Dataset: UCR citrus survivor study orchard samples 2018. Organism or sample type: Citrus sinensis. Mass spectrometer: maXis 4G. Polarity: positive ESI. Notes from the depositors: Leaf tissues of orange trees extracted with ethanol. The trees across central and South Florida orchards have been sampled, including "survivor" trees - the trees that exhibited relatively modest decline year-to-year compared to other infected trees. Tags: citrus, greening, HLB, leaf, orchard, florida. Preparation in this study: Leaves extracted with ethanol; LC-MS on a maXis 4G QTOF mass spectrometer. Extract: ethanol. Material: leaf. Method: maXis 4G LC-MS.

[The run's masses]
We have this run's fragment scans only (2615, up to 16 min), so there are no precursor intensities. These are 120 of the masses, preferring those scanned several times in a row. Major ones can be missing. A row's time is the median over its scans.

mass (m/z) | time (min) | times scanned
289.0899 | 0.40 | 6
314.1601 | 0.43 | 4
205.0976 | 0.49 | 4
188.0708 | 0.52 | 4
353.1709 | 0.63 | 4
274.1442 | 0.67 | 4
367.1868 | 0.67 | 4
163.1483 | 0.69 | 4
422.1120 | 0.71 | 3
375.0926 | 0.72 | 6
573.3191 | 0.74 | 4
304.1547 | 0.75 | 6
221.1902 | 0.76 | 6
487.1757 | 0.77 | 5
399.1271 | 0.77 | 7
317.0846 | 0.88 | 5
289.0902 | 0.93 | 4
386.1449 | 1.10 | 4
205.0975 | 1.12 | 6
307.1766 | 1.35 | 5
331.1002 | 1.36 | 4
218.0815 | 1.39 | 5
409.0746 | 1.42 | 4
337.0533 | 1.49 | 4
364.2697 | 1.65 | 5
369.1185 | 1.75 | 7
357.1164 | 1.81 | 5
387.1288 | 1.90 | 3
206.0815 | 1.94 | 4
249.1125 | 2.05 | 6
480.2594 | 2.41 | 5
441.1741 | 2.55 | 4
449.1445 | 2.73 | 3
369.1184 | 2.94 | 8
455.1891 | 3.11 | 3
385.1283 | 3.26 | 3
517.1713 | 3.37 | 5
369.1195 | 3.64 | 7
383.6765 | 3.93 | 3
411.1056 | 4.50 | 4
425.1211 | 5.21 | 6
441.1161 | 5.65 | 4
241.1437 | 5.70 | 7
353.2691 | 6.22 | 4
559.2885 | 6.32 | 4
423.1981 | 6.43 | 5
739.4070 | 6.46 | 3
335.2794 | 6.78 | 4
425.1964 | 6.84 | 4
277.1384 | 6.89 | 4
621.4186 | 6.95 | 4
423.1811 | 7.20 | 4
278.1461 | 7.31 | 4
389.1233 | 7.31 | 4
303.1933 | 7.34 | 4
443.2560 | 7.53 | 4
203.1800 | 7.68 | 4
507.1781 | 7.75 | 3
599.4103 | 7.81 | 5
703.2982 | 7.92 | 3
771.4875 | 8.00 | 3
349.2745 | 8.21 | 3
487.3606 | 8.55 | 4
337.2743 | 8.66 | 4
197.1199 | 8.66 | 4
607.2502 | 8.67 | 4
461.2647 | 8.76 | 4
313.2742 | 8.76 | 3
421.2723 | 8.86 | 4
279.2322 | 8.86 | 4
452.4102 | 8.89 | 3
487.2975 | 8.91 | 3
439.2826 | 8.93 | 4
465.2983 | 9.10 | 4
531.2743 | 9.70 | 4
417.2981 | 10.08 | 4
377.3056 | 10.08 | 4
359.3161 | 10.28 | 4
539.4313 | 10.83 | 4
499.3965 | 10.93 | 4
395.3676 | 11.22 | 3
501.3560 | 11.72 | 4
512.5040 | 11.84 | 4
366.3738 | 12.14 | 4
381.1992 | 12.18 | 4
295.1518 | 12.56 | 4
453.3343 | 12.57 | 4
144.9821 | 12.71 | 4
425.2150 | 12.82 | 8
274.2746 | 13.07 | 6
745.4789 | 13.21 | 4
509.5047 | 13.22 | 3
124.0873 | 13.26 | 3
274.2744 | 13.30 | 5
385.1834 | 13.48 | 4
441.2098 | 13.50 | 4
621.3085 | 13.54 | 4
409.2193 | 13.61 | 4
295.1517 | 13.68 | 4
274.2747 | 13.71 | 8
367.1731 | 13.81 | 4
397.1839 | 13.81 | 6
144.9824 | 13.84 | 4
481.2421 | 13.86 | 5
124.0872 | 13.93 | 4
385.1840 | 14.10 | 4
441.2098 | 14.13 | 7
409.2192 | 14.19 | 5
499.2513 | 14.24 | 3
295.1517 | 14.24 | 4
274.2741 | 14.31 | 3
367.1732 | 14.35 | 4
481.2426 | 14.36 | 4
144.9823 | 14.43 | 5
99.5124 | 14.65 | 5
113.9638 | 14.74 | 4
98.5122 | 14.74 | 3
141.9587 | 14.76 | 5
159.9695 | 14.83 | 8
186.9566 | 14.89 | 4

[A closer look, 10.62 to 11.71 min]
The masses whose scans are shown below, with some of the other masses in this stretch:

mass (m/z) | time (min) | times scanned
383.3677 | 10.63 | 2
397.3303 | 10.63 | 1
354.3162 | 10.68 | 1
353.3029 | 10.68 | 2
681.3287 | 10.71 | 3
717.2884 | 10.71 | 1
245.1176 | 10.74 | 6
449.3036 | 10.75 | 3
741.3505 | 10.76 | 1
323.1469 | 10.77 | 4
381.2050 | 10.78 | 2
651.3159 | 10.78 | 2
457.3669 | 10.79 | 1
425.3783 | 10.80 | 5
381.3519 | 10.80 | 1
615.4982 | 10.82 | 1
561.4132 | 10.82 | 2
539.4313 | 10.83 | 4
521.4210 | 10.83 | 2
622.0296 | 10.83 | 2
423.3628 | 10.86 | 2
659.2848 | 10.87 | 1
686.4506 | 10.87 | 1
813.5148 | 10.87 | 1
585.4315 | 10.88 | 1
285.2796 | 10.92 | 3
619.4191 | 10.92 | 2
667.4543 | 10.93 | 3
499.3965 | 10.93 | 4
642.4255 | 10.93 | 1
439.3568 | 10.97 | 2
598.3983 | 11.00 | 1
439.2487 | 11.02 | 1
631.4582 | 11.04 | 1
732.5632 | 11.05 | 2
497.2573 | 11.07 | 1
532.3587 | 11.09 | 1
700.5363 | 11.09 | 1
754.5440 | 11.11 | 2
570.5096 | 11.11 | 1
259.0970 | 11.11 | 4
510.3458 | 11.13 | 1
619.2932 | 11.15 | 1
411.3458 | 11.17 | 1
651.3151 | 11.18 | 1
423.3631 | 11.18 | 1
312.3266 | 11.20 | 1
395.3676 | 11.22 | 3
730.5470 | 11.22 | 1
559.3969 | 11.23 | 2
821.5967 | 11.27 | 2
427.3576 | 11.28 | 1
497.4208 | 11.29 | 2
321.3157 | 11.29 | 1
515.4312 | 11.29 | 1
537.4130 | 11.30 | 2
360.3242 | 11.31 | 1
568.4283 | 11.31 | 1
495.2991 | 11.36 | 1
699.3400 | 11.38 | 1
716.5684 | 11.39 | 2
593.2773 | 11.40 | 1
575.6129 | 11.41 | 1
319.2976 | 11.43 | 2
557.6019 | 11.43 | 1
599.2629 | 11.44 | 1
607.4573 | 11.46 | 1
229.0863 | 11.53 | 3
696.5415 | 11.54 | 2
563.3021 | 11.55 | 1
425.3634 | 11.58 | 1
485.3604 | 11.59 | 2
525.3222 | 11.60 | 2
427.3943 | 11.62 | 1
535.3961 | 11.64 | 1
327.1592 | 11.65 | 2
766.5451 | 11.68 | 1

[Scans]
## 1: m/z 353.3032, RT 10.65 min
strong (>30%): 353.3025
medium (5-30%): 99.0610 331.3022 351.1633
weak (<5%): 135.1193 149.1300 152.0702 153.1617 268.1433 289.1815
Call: Formula: undetermined. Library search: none.

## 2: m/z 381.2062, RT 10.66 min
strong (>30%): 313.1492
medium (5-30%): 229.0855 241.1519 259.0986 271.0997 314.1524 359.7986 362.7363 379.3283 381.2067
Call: Tentative composition C24H29O4+. A better scan would help confirm this. Some main peaks are unassigned, so the spectrum may be mixed.

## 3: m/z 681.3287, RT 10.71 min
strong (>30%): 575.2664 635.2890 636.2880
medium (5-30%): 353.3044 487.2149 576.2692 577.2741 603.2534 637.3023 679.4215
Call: Tentative composition C39H45N4O7+.

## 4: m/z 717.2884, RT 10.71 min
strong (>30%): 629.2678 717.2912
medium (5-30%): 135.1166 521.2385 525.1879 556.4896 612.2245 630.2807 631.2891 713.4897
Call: Neutral losses: C3H2O3 to 631.2891. By mass alone: 135.1166 C10H15+. Formula: undetermined. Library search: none.

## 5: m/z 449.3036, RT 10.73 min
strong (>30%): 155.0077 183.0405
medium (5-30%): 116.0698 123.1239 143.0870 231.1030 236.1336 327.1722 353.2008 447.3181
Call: Formula: undetermined. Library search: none.

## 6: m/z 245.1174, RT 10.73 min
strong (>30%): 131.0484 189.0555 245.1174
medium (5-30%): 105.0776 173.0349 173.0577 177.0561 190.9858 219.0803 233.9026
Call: Tentatively Osthole, COc1ccc2ccc(=O)oc2c1CC=C(C)C (C15H16O3, [M+H]+).
Ranked candidates for C15H16O3 [M+H]+:
- Osthole, COc1ccc2ccc(=O)oc2c1CC=C(C)C: 57%
- 7-methoxy-8-pent-2-enylchromen-2-one, CCC=CCc1c(OC)ccc2ccc(=O)oc12: 6%
- 7-methoxy-8-(3-methylbut-3-enyl)chromen-2-one, C=C(C)CCc1c(OC)ccc2ccc(=O)oc12: 4%
- other: 33%
Peak formulas, by exact mass:
- 245.1174 C15H17O3+ precursor
- 189.0555 C11H9O3+ (C4H8 lost)
- 131.0484 C9H7O+ (C6H10O2 lost)

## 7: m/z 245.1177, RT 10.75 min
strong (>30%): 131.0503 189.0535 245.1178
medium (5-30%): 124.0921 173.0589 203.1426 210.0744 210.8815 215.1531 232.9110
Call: The ion is C15H17O3+.

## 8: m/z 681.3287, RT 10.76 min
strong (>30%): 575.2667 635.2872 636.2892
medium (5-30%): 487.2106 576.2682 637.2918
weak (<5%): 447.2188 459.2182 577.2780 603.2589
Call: Tentative composition C39H45N4O7+.
Peak formulas, by exact mass:
- 635.2872 C37H39N4O6+ (C2H6O lost)
- 487.2106 C30H31O6+ (C9H14N4O lost)

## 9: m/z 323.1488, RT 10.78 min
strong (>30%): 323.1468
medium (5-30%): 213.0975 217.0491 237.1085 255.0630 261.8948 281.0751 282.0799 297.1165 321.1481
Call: Formula: undetermined. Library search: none.

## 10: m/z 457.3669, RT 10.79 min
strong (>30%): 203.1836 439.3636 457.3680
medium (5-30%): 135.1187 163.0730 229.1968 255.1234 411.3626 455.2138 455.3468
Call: The ion is C30H49O3+. A better scan would help confirm this. Some main peaks are unassigned, so the spectrum may be mixed.

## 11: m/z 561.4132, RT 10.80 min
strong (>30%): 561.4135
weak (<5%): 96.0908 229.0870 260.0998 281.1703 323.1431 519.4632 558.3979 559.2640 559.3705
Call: The ion is C32H58NaO6+. Another ion of the same compound would help confirm this.

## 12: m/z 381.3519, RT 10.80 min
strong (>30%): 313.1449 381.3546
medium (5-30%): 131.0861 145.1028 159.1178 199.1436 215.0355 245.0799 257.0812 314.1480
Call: By mass alone: 131.0861 C10H11+. Formula: undetermined. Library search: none.

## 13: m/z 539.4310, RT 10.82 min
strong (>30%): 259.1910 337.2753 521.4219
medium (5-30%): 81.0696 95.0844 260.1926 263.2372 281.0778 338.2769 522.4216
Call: Tentative composition C32H59O6+.
Peak formulas, by exact mass:
- 521.4219 C32H57O5+ (H2O lost)
- 263.2372 C18H31O+
- 259.1910 C14H27O4+
- 81.0696 C6H9+

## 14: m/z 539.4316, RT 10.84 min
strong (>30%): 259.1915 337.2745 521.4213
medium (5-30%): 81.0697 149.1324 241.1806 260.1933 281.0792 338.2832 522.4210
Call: The ion is C32H59O6+.

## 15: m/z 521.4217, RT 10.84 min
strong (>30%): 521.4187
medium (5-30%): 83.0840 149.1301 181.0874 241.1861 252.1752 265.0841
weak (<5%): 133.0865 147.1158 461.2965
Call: Tentative composition C32H57O5+. A better scan would help confirm this.

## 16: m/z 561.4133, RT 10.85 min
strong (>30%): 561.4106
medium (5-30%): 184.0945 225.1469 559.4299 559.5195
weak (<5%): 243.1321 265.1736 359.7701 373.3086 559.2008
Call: Tentative composition C32H58NaO6+. Another ion of the same compound would help confirm this.

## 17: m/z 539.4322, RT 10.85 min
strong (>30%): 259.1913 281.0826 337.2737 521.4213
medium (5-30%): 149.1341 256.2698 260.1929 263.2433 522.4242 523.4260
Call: The ion is C32H59O6+. A better scan would help confirm this.

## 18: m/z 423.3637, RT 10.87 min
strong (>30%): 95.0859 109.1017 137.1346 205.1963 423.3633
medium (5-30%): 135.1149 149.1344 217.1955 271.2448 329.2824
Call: The ion is C30H47O+. A better scan would help confirm this.

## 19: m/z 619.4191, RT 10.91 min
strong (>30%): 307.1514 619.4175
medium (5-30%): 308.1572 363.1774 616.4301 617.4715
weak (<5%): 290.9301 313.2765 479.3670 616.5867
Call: Tentative composition C34H60NaO8+.
Peak formulas, by exact mass:
- 619.4175 C34H60NaO8+ precursor
- 363.1774 C18H28NaO6+
- 307.1514 C15H24NaO5+

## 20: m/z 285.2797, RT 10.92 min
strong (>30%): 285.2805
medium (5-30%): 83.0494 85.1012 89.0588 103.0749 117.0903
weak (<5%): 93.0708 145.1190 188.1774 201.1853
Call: The ion is C18H37O2+. Likely class: Fatty Acyls.
Peak formulas, by exact mass:
- 285.2805 C18H37O2+ precursor
- 201.1853 C12H25O2+ (C6H12 lost)
- 117.0903 C6H13O2+ (C12H24 lost)
- 103.0749 C5H11O2+ (C13H26 lost)
- 93.0708 C7H9+
- 85.1012 C6H13+
- 83.0494 C5H7O+

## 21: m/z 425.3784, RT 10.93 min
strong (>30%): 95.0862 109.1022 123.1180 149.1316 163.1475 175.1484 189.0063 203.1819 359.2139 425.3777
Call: The ion is C30H49O+. Some main peaks are unassigned, so the spectrum may be mixed.

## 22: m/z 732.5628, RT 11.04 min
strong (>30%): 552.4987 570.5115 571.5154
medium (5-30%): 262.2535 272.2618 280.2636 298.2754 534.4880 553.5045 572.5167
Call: Likely formula C40H77NO10 ([M+H]+, ion C40H78NO10+). Likely class: Sphingolipids.
Peak formulas, by exact mass:
- 570.5115 C34H68NO5+ (C6H10O5 lost)
- 552.4987 C34H66NO4+ (C6H12O6 lost)
- 534.4880 C34H64NO3+ (C6H14O7 lost)
- 280.2636 C18H34NO+
- 262.2535 C18H32N+

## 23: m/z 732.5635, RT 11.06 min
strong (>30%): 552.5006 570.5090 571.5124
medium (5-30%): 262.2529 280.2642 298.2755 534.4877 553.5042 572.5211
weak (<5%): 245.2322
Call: Likely formula C40H77NO10 ([M+H]+, ion C40H78NO10+). Likely class: Sphingolipids.
Peak formulas, by exact mass:
- 570.5090 C34H68NO5+ (C6H10O5 lost)
- 552.5006 C34H66NO4+ (C6H12O6 lost)
- 534.4877 C34H64NO3+ (C6H14O7 lost)
- 280.2642 C18H34NO+
- 262.2529 C18H32N+

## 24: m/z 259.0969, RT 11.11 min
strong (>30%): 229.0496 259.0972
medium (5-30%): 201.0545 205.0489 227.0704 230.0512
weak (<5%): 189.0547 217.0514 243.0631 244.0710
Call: The ion is C15H15O4+. Likely class: Coumarins and derivatives.
Peak formulas, by exact mass:
- 259.0972 C15H15O4+ precursor
- 229.0496 C13H9O4+ (C2H6 lost)
- 227.0704 C14H11O3+ (CH4O lost)
- 205.0489 C11H9O4+ (C4H6 lost)
- 201.0545 C12H9O3+ (C3H6O lost)
- 189.0547 C11H9O3+ (C4H6O lost)

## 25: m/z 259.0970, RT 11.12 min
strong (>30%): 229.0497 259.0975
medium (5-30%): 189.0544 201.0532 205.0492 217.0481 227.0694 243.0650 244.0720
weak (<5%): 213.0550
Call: The ion is C15H15O4+.
Peak formulas, by exact mass:
- 259.0975 C15H15O4+ precursor
- 243.0650 C14H11O4+ (CH4 lost)
- 229.0497 C13H9O4+ (C2H6 lost)
- 227.0694 C14H11O3+ (CH4O lost)
- 213.0550 C13H9O3+ (C2H6O lost)
- 205.0492 C11H9O4+ (C4H6 lost)
- 189.0544 C11H9O3+ (C4H6O lost)

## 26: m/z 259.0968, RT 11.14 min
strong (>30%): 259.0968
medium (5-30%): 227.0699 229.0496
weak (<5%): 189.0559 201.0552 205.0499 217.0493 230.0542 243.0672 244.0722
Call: The ion is C15H15O4+.
Peak formulas, by exact mass:
- 259.0968 C15H15O4+ precursor
- 244.0722 C14H12O4+•
- 229.0496 C13H9O4+ (C2H6 lost)
- 227.0699 C14H11O3+ (CH4O lost)
- 217.0493 C12H9O4+ (C3H6 lost)
- 205.0499 C11H9O4+ (C4H6 lost)
- 201.0552 C12H9O3+ (C3H6O lost)

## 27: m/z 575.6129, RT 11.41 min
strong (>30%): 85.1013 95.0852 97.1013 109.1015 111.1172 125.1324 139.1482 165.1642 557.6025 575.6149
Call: Tentative composition C40H79O+.
Peak formulas, by exact mass:
- 575.6149 C40H79O+ precursor
- 557.6025 C40H77+ (H2O lost)
- 165.1642 C12H21+
- 139.1482 C10H19+
- 125.1324 C9H17+
- 111.1172 C8H15+
- 109.1015 C8H13+
- 97.1013 C7H13+
- 95.0852 C7H11+
- 85.1013 C6H13+

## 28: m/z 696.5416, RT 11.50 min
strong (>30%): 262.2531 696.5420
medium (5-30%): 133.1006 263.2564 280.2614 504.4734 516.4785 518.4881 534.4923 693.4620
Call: The ion is C40H74NO8+.
Peak formulas, by exact mass:
- 696.5420 C40H74NO8+ precursor
- 516.4785 C34H62NO2+ (C6H12O6 lost)
- 262.2531 C18H32N+
- 133.1006 C10H13+

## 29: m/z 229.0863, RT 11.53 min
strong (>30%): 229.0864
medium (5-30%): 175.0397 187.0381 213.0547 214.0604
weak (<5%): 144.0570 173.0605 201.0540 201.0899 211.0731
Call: Likely formula C14H12O3 ([M+H]+, ion C14H13O3+).
Ranked candidates for C14H12O3 [M+H]+:
- Seselin, CC1(C)C=Cc2c(ccc3ccc(=O)oc23)O1: 18%
- Xanthyletin, CC1(C)C=Cc2cc3ccc(=O)oc3cc2O1: 11%
- other: 71%
Peak formulas, by exact mass:
- 229.0864 C14H13O3+ precursor
- 213.0547 C13H9O3+ (CH4 lost)
- 201.0540 C12H9O3+ (C2H4 lost)
- 187.0381 C11H7O3+ (C3H6 lost)
- 175.0397 C10H7O3+ (C4H6 lost)
- 173.0605 C11H9O2+ (C3H4O lost)
- 144.0570 C10H8O+•

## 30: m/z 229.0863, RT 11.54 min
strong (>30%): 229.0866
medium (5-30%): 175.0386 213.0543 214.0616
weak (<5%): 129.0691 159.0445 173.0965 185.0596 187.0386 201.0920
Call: Likely formula C14H12O3 ([M+H]+, ion C14H13O3+).
Ranked candidates for C14H12O3 [M+H]+:
- Seselin, CC1(C)C=Cc2c(ccc3ccc(=O)oc23)O1: 19%
- Xanthyletin, CC1(C)C=Cc2cc3ccc(=O)oc3cc2O1: 11%
- other: 70%
Peak formulas, by exact mass:
- 229.0866 C14H13O3+ precursor
- 214.0616 C13H10O3+•
- 213.0543 C13H9O3+ (CH4 lost)
- 201.0920 C13H13O2+ (CO lost)
- 187.0386 C11H7O3+ (C3H6 lost)
- 185.0596 C12H9O2+ (C2H4O lost)
- 175.0386 C10H7O3+ (C4H6 lost)
- 173.0965 C12H13O+ (C2O2 lost)
- 159.0445 C10H7O2+ (C4H6O lost)
- 129.0691 C10H9+ (C4H4O3 lost)

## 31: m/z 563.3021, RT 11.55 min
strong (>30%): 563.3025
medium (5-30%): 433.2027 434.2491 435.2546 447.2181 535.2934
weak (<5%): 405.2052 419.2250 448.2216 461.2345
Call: Tentative composition C35H39N4O3+.
Peak formulas, by exact mass:
- 563.3025 C35H39N4O3+ precursor
- 461.2345 C30H29N4O+ (C5H10O2 lost)
- 447.2181 C29H27N4O+ (C6H12O2 lost)
- 435.2546 C29H31N4+ (C6H8O3 lost)
- 434.2491 C31H32NO+ (C4H7N3O2 lost)
- 433.2027 C28H25N4O+ (C7H14O2 lost)
- 419.2250 C30H29NO+•
- 405.2052 C24H27N3O3+•

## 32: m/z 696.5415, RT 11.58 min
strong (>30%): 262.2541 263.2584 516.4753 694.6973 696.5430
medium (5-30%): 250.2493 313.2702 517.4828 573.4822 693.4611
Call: Likely formula C40H73NO8 ([M+H]+, ion C40H74NO8+).

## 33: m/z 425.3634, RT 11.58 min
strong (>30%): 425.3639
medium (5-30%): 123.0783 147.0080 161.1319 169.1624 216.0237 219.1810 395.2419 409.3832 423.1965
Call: Tentative composition C26H49O4+. A better scan would help confirm this.

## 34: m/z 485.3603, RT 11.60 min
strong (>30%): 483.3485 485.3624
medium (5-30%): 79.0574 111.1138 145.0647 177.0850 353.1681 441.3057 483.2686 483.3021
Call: Tentative composition C29H50NaO4+. Another ion of the same compound would help confirm this.

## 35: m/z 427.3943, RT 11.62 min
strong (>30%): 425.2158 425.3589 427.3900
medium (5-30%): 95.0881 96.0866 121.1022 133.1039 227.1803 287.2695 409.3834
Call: Neutral losses: H2O to 409.3834. Formula: undetermined. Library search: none.

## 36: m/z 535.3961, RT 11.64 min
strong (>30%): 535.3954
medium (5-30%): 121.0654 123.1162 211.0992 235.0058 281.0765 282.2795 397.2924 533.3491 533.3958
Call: By mass alone: 123.1162 C9H15+, 121.0654 C8H9O+. Formula: undetermined. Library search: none.

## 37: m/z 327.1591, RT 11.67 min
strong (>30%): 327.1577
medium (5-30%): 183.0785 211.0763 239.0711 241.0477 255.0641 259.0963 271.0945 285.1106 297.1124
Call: Likely formula C20H22O4 ([M+H]+, ion C20H23O4+).

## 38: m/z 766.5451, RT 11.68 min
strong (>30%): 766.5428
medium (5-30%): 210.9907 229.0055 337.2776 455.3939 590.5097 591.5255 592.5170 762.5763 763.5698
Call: Tentative composition C41H77NNaO10+. Another ion of the same compound would help confirm this.

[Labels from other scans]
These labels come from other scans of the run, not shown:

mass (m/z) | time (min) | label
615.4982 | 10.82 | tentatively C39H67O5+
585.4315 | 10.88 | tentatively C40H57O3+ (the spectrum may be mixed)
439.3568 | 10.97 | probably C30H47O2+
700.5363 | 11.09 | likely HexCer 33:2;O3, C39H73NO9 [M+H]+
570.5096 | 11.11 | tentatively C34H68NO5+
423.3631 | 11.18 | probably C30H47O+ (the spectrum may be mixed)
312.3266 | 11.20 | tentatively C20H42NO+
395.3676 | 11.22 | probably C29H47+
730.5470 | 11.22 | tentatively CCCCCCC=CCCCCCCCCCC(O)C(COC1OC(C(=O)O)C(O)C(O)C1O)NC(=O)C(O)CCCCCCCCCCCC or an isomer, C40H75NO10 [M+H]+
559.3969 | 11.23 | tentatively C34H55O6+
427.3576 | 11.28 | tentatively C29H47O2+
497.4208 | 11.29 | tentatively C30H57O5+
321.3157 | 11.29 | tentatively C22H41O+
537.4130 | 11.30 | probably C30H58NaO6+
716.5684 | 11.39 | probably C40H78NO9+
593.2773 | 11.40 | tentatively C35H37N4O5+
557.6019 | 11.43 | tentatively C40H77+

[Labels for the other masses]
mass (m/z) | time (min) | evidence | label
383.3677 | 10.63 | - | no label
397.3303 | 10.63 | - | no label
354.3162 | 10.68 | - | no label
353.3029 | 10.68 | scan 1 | no label
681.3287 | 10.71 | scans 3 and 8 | tentatively C39H45N4O7+
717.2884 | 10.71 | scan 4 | no label
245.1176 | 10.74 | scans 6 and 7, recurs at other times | tentatively Osthole, C15H16O3 [M+H]+ (perhaps background, or a peak's tail)
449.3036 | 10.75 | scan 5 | no label
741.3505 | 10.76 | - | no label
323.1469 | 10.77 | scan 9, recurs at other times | no label (perhaps background, or a peak's tail)
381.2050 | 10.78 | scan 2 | tentatively C24H29O4+ (the spectrum may be mixed)
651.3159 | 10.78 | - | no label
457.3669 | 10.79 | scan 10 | probably C30H49O3+ (the spectrum may be mixed)
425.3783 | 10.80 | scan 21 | probably C30H49O+ (the spectrum may be mixed)
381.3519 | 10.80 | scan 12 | no label
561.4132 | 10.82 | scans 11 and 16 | probably C32H58NaO6+
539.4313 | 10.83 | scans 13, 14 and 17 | tentatively C32H59O6+
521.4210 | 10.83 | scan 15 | tentatively C32H57O5+
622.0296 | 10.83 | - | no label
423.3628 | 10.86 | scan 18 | probably C30H47O+
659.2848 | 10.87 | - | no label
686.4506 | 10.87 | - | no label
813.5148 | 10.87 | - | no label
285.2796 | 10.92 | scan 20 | C18H37O2+
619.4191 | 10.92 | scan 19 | tentatively C34H60NaO8+
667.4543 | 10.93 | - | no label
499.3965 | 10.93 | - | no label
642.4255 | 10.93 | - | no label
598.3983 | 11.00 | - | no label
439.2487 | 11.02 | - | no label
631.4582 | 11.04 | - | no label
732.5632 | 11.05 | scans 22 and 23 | probably C40H77NO10 [M+H]+
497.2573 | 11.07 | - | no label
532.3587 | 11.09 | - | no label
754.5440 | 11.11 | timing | probably [M+Na]+ of the molecule that gives 732.5632 (C40H77NO10)
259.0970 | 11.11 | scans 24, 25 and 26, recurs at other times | C15H15O4+ (perhaps background, or a peak's tail)
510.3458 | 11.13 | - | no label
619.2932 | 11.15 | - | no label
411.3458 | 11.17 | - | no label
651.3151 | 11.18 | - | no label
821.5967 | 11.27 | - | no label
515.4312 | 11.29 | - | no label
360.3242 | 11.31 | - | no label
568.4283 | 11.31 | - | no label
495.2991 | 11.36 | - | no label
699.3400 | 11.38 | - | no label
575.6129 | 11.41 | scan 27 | tentatively C40H79O+
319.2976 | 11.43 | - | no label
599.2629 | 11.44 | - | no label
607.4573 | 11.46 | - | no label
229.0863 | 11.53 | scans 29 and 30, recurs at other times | probably C14H12O3 [M+H]+ (perhaps background, or a peak's tail)
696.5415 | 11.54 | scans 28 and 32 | probably C40H73NO8 [M+H]+
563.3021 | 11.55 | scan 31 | tentatively C35H39N4O3+
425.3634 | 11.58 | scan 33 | tentatively C26H49O4+
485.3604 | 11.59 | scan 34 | tentatively C29H50NaO4+
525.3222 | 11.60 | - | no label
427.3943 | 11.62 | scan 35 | no label
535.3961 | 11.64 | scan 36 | no label
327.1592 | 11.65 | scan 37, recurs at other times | probably C20H22O4 [M+H]+ (perhaps background, or a peak's tail)
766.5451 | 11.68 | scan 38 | tentatively C41H77NNaO10+

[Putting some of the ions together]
- At 11.05 min, 2 masses probably come from one molecule, C40H77NO10: 732.5632 [M+H]+ and 754.5440 [M+Na]+.